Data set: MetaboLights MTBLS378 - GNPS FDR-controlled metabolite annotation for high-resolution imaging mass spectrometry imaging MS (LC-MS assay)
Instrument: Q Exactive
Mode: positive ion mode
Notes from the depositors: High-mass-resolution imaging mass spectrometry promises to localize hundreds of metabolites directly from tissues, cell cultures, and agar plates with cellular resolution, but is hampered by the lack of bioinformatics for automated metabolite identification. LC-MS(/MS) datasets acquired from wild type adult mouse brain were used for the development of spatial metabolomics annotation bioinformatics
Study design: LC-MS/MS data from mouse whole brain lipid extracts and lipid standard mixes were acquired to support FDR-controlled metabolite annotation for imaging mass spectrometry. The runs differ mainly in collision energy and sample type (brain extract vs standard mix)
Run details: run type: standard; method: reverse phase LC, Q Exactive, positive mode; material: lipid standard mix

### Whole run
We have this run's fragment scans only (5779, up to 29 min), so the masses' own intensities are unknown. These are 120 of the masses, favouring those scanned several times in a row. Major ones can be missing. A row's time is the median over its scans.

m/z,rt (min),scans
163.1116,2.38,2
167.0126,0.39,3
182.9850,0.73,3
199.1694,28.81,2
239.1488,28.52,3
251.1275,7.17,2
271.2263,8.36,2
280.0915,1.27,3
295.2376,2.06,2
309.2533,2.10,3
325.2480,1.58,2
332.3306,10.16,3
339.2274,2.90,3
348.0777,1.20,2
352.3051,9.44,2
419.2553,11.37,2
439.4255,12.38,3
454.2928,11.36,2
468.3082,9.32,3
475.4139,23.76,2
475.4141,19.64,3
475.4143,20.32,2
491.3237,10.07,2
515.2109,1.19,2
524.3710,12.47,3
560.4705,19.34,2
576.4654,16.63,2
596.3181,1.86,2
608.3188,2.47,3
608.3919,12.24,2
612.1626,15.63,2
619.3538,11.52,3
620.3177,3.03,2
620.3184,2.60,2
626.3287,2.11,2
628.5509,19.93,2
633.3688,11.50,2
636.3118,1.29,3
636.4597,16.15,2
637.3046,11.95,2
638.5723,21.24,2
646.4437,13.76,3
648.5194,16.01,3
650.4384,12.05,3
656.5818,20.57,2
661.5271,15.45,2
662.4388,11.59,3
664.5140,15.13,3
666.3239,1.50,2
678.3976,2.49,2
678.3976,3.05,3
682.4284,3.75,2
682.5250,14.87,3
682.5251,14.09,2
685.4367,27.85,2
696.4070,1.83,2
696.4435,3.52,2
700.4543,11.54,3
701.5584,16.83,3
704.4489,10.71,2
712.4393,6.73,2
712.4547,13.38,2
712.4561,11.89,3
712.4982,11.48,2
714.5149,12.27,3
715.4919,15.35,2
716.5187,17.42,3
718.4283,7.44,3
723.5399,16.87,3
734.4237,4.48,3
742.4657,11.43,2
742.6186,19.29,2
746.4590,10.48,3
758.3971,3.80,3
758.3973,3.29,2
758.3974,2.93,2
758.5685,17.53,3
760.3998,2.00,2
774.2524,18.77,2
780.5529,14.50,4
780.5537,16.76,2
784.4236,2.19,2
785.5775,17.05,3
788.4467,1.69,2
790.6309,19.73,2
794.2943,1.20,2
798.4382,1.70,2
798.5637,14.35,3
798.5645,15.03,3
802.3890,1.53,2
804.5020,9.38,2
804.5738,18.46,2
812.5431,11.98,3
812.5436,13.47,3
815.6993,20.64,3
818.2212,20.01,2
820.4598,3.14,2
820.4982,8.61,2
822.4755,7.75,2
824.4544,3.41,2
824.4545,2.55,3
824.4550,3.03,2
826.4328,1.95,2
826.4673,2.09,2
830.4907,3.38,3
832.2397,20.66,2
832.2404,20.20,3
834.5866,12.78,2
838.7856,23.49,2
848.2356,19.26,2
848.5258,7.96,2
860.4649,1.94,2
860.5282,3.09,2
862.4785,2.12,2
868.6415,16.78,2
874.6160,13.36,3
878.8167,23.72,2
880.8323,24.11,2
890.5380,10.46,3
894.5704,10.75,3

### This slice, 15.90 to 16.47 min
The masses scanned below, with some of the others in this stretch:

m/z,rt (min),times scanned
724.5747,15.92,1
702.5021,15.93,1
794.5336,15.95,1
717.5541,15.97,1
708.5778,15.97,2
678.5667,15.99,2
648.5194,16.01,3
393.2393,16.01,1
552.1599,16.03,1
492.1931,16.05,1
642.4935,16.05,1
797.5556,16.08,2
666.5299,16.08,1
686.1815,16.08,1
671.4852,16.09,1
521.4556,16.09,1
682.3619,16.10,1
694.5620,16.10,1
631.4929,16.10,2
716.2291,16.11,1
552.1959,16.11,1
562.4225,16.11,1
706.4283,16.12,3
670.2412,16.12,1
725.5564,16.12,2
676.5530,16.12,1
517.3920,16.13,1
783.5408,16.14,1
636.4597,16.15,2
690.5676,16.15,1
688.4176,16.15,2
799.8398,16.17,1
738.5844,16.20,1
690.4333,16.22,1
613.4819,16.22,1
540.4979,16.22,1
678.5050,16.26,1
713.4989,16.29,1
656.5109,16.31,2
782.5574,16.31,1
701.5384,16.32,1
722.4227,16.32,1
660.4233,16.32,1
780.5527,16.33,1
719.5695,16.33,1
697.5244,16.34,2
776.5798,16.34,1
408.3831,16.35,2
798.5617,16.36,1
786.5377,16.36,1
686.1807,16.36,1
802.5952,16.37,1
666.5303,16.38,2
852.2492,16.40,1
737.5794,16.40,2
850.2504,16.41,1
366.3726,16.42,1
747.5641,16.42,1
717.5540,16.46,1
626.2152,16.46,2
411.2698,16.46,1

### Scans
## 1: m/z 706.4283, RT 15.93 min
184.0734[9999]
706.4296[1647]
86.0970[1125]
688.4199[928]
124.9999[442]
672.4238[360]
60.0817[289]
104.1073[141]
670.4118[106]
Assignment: Ion formula probably C35H65NO11P+.
Peak formulas, by exact mass: 706.4296 C35H65NO11P+ precursor | 688.4199 C35H63NO10P+ (loss of H2O) | 86.0970 C5H12N+

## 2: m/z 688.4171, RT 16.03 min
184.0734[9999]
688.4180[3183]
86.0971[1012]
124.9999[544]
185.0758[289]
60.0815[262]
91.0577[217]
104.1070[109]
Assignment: Ion C35H63NO10P+, likely [M+H]+ of C35H62NO10P; structure open. Estimated probability 0.86.
Peak formulas, by exact mass: 688.4180 C35H63NO10P+ precursor | 86.0971 C5H12N+

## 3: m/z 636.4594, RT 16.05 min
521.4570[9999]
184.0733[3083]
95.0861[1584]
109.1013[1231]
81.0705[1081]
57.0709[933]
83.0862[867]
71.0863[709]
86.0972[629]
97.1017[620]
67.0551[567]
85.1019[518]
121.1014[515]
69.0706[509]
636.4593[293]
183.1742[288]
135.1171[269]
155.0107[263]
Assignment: The ion is C33H67NO8P+. Estimated probability 1.00. Likely class: Glycerophospholipids.
Peak formulas, by exact mass: 636.4593 C33H67NO8P+ precursor | 121.1014 C9H13+ | 109.1013 C8H13+ | 97.1017 C7H13+ | 95.0861 C7H11+ | 85.1019 C6H13+ | 83.0862 C6H11+ | 81.0705 C6H9+ | 71.0863 C5H11+ | 69.0706 C5H9+ | 67.0551 C5H7+ | 57.0709 C4H9+

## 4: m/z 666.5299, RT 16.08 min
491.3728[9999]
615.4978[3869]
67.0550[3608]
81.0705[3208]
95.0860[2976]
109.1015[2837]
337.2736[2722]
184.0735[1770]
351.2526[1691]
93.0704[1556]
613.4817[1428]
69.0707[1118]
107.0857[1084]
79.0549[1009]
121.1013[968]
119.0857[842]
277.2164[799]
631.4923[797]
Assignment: Ion formula probably C39H72NO7+. This scan alone may not settle the call.

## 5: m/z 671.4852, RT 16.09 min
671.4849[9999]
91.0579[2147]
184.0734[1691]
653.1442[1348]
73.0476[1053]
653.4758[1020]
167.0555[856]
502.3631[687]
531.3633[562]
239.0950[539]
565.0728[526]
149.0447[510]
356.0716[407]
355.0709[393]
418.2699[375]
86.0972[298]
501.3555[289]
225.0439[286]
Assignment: By mass alone: 86.0972 C5H12N+.

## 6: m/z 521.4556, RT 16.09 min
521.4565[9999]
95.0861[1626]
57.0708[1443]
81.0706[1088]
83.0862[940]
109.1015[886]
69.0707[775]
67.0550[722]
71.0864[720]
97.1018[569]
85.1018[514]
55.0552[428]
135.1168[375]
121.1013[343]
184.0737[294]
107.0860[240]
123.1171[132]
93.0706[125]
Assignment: The ion is C33H61O4+. Estimated probability 0.99. Likely class: Glycerolipids.
Peak formulas, by exact mass: 521.4565 C33H61O4+ precursor | 135.1168 C10H15+ | 123.1171 C9H15+ | 121.1013 C9H13+ | 109.1015 C8H13+ | 107.0860 C8H11+ | 97.1018 C7H13+ | 95.0861 C7H11+ | 93.0706 C7H9+ | 85.1018 C6H13+ | 83.0862 C6H11+ | 81.0706 C6H9+ | 71.0864 C5H11+ | 69.0707 C5H9+ | 67.0550 C5H7+ | 57.0708 C4H9+ | 55.0552 C4H7+

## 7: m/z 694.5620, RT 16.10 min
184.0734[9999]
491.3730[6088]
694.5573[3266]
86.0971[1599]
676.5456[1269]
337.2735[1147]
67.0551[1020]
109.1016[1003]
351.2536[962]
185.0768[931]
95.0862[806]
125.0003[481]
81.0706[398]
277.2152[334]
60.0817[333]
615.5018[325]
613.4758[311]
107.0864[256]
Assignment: By mass alone: 109.1016 C8H13+, 95.0862 C7H11+, 86.0971 C5H12N+, 67.0551 C5H7+.

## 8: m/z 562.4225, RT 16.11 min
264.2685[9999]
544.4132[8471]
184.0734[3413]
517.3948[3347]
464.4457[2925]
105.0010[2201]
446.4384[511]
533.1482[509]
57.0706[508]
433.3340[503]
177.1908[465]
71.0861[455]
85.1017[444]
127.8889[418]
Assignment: A weak lead: CerP 30:1;O2, C30H60NO6P, [M+H]+.

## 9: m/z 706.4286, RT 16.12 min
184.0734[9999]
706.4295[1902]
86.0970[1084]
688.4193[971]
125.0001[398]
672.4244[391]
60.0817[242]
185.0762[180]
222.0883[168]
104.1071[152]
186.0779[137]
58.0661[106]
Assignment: Ion formula probably C35H65NO11P+.
Peak formulas, by exact mass: 706.4295 C35H65NO11P+ precursor | 688.4193 C35H63NO10P+ (loss of H2O) | 86.0970 C5H12N+

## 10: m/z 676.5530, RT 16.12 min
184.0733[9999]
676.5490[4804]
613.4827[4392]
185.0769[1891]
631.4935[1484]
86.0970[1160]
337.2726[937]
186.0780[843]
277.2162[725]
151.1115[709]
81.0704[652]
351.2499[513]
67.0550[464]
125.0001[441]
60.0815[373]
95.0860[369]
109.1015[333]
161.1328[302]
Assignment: By mass alone: 86.0970 C5H12N+, 81.0704 C6H9+.

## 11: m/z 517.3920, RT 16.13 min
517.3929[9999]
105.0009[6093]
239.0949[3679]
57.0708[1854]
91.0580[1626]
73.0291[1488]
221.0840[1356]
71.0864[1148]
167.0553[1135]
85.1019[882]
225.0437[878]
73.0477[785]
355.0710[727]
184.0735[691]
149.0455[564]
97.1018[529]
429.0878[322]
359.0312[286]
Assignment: By mass alone: 97.1018 C7H13+, 85.1019 C6H13+, 73.0291 C3H5O2+, 71.0864 C5H11+, 57.0708 C4H9+.

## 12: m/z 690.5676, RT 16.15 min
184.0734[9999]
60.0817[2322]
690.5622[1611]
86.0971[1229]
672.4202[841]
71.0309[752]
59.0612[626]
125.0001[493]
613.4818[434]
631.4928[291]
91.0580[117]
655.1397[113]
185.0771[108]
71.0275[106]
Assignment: By mass alone: 86.0971 C5H12N+, 60.0817 C3H10N+, 59.0612 C2H7N2+.

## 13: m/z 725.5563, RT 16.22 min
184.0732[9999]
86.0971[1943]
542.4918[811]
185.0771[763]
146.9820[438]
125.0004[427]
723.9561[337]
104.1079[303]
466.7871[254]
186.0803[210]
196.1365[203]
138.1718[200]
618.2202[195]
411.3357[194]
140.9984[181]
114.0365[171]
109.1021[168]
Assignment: Likely the lipid SM 36:4;O2 (C41H77N2O6P, [M+H]+). Estimated probability 0.88.
Peak formulas, by exact mass: 86.0971 C5H12N+

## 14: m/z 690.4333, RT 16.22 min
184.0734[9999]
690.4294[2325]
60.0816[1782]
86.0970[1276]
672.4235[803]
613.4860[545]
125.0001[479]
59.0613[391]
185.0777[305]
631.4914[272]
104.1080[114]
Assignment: By mass alone: 86.0970 C5H12N+, 60.0816 C3H10N+. Formula candidates: C37H60N3O9+ 0.09.

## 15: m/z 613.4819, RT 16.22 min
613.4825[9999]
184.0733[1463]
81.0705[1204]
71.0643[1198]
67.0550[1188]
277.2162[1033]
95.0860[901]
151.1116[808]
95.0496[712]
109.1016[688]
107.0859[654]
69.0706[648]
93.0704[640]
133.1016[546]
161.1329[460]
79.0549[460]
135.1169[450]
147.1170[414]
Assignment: By mass alone: 161.1329 C12H17+, 147.1170 C11H15+, 135.1169 C10H15+, 133.1016 C10H13+, 109.1016 C8H13+, 107.0859 C8H11+, 95.0860 C7H11+, 95.0496 C6H7O+, 93.0704 C7H9+, 81.0705 C6H9+, 79.0549 C6H7+, 69.0706 C5H9+, 67.0550 C5H7+.

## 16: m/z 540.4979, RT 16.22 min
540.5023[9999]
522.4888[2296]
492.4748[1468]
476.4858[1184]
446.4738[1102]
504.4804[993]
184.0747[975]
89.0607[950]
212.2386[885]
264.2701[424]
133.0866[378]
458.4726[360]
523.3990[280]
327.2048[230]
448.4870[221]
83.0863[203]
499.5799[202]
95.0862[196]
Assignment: Mass differences fit H2O to 522.4888, 2 H2O to 504.4804, CH2O2 + H2O to 476.4858. By mass alone: 133.0866 C6H13O3+, 95.0862 C7H11+, 89.0607 C4H9O2+, 83.0863 C6H11+. Often a marker: 133.0866 (polyethylene glycol unit), 89.0607 (polyethylene glycol unit); isomers are possible.

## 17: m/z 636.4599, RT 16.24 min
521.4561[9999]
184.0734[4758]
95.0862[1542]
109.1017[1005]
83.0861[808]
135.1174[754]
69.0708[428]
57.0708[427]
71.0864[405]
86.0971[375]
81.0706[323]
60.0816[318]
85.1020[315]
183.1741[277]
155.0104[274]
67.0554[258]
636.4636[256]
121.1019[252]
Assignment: The ion is C33H67NO8P+.

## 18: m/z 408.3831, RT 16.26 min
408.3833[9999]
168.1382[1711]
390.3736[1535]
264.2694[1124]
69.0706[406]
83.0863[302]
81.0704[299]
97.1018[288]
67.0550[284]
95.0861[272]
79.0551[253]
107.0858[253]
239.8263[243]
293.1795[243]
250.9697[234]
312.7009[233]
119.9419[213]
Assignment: A weak lead: Cer 26:1;O2, C26H51NO3, [M+H-H2O]+. This scan alone may not settle the call. Estimated probability 0.66.
Peak formulas, by exact mass: 408.3833 C26H50NO2+ precursor | 390.3736 C26H48NO+ (loss of H2O) | 264.2694 C18H34N+ (loss of C8H16O2) | 168.1382 C10H18NO+ | 107.0858 C8H11+ | 97.1018 C7H13+ | 95.0861 C7H11+ | 83.0863 C6H11+ | 81.0704 C6H9+ | 79.0551 C6H7+ | 69.0706 C5H9+ | 67.0550 C5H7+

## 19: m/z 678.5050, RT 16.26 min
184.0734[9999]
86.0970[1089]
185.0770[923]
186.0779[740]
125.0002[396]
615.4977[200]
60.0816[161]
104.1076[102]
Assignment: PC 28:0, C36H72NO8P, [M+H]+; phosphatidylcholine by its class-specific fragments.
Peak formulas, by exact mass: 86.0970 C5H12N+

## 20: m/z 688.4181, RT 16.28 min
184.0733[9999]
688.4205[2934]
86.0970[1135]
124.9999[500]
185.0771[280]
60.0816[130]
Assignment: Ion C35H63NO10P+, likely [M+H]+ of C35H62NO10P; structure open. Estimated probability 0.86.
Peak formulas, by exact mass: 688.4205 C35H63NO10P+ precursor | 86.0970 C5H12N+

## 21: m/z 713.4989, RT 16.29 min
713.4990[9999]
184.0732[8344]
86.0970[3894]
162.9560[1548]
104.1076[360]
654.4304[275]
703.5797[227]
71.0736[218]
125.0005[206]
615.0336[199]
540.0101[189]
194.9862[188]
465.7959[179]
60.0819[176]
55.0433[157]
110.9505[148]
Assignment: A weak lead: SM 32:1;O2, C37H75N2O6P, [M+K]+. This scan alone may not settle the call. Estimated probability 0.67.
Peak formulas, by exact mass: 713.4990 C37H75KN2O6P+ precursor | 162.9560 C2H5KO4P+ | 104.1076 C5H14NO+ | 86.0970 C5H12N+

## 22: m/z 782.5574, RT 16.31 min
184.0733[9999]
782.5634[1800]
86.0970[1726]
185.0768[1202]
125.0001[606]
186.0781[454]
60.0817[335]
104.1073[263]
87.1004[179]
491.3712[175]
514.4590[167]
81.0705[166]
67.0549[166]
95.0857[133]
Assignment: A weak lead: PC 36:5, C44H78NO8P, [M+H]+. What was isolated is the M+2 isotope of that ion. Estimated probability 0.52.

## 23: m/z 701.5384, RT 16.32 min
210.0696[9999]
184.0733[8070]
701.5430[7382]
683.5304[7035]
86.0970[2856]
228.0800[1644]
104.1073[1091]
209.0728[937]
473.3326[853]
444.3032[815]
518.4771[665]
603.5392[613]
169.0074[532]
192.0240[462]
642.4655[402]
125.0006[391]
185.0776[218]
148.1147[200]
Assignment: Mass differences fit H2O to 683.5304. By mass alone: 104.1073 C5H14NO+, 86.0970 C5H12N+.

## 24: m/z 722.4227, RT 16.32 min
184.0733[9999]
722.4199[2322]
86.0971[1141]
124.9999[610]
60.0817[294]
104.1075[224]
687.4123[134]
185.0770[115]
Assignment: By mass alone: 86.0971 C5H12N+. Formula candidates: C35H65NO12P+ 0.41.

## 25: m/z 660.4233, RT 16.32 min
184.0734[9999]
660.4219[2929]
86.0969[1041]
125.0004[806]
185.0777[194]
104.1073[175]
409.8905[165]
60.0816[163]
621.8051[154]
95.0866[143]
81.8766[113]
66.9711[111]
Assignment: A weak lead: PC 26:2;O2, C34H64NO10P, [M+H-H2O]+. Estimated probability 0.51.
Peak formulas, by exact mass: 660.4219 C34H63NO9P+ precursor | 86.0969 C5H12N+

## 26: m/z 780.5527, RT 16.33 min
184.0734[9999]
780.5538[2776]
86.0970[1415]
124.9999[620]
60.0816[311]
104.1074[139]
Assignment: Lipid: PC 36:5 (C44H78NO8P, [M+H]+). Only the total of carbons and double bonds is known.
Peak formulas, by exact mass: 780.5538 C44H79NO8P+ precursor | 86.0970 C5H12N+

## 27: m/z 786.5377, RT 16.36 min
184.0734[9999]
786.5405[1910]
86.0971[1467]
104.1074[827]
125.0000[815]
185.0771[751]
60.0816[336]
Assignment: By mass alone: 104.1074 C5H14NO+, 86.0971 C5H12N+.

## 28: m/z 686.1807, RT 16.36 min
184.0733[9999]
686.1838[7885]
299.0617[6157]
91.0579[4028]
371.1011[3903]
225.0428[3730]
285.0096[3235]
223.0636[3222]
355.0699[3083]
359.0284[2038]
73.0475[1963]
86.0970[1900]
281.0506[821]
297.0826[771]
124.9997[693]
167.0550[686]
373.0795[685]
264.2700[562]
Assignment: Reads as siloxane background ion. Estimated probability 0.95.

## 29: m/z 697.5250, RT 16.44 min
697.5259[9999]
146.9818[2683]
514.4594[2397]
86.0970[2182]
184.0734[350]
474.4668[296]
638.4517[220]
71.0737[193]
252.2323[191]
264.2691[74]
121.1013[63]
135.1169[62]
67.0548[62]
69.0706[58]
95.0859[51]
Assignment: Comes out with scan 21, and together they fit one molecule, C37H75N2O6P, as [M+K]+ there and [M+Na]+ here. [M+Na]+ of SM 32:1;O2, C37H75N2O6P. Estimated probability 0.96.
Peak formulas, by exact mass: 697.5259 C37H75N2NaO6P+ precursor | 474.4668 C30H61NNaO+ | 252.2323 C16H30NO+ | 146.9818 C2H5NaO4P+ | 86.0970 C5H12N+

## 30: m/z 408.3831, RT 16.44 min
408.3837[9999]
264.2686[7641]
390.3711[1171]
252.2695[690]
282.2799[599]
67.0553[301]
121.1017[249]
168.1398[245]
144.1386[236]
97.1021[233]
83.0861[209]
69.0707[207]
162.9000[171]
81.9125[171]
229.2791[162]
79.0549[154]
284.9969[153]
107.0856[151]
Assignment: The ion is C26H50NO2+.

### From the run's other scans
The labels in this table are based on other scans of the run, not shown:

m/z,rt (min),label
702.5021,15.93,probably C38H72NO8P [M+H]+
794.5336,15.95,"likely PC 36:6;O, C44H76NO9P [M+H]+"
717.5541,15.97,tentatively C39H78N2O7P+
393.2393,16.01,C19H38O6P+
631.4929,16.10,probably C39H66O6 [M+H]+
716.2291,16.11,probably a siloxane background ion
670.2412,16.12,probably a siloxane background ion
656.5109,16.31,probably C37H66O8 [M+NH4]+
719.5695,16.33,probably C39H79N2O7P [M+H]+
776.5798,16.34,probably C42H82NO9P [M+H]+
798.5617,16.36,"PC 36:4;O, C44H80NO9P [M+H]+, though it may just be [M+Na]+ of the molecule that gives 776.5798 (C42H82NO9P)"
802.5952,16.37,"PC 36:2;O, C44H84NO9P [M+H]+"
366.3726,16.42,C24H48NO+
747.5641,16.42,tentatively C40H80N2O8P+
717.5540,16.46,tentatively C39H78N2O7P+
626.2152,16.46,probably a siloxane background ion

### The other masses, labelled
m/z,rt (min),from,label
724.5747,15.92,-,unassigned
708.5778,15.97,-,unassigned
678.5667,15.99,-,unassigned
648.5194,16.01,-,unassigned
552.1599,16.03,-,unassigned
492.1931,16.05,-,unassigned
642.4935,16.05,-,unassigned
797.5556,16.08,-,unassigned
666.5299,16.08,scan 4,tentatively C39H72NO7+
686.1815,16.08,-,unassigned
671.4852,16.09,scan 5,unassigned
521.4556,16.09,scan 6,C33H61O4+
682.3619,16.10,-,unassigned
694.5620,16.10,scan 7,unassigned
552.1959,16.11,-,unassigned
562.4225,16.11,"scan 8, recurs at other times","tentatively CerP 30:1;O2, C30H60NO6P [M+H]+, often an added standard (perhaps background, or a peak's tail)"
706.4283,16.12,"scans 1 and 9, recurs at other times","tentatively C35H65NO11P+ (perhaps background, or a peak's tail)"
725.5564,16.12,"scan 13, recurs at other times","likely SM 36:4;O2, C41H77N2O6P [M+H]+ (perhaps background, or a peak's tail)"
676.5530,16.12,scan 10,unassigned
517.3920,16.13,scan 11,unassigned
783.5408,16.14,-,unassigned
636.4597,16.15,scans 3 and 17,C33H67NO8P+
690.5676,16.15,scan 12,unassigned
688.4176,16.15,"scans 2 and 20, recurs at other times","probably C35H62NO10P [M+H]+ (perhaps background, or a peak's tail)"
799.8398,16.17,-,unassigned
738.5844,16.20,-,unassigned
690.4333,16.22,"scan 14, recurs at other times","unassigned (perhaps background, or a peak's tail)"
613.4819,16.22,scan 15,unassigned
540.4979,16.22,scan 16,unassigned
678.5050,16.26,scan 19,"PC 28:0, C36H72NO8P [M+H]+"
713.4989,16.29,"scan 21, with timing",probably [M+K]+ of the molecule that gives 697.5244 (SM 32:1;O2)
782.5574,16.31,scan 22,perhaps an isotope peak of C44H79NO8P+
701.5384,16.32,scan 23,unassigned
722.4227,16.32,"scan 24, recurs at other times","unassigned (perhaps background, or a peak's tail)"
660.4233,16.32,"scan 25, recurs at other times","tentatively PC 26:2;O2, C34H64NO10P [M+H-H2O]+ (perhaps background, or a peak's tail)"
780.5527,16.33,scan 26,"PC 36:5, C44H78NO8P [M+H]+"
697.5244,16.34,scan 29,"SM 32:1;O2, C37H75N2O6P [M+Na]+"
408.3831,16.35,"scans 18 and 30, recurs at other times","tentatively Cer 26:1;O2, C26H51NO3 [M+H-H2O]+ (perhaps background, or a peak's tail)"
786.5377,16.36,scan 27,unassigned
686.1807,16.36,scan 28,probably a siloxane background ion
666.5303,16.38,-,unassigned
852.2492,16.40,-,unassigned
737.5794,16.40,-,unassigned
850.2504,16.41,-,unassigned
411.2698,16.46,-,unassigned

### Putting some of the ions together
- At 16.34 min, 2 masses probably come from one molecule, SM 32:1;O2 (C37H75N2O6P): 697.5244 [M+Na]+ and 713.4989 [M+K]+.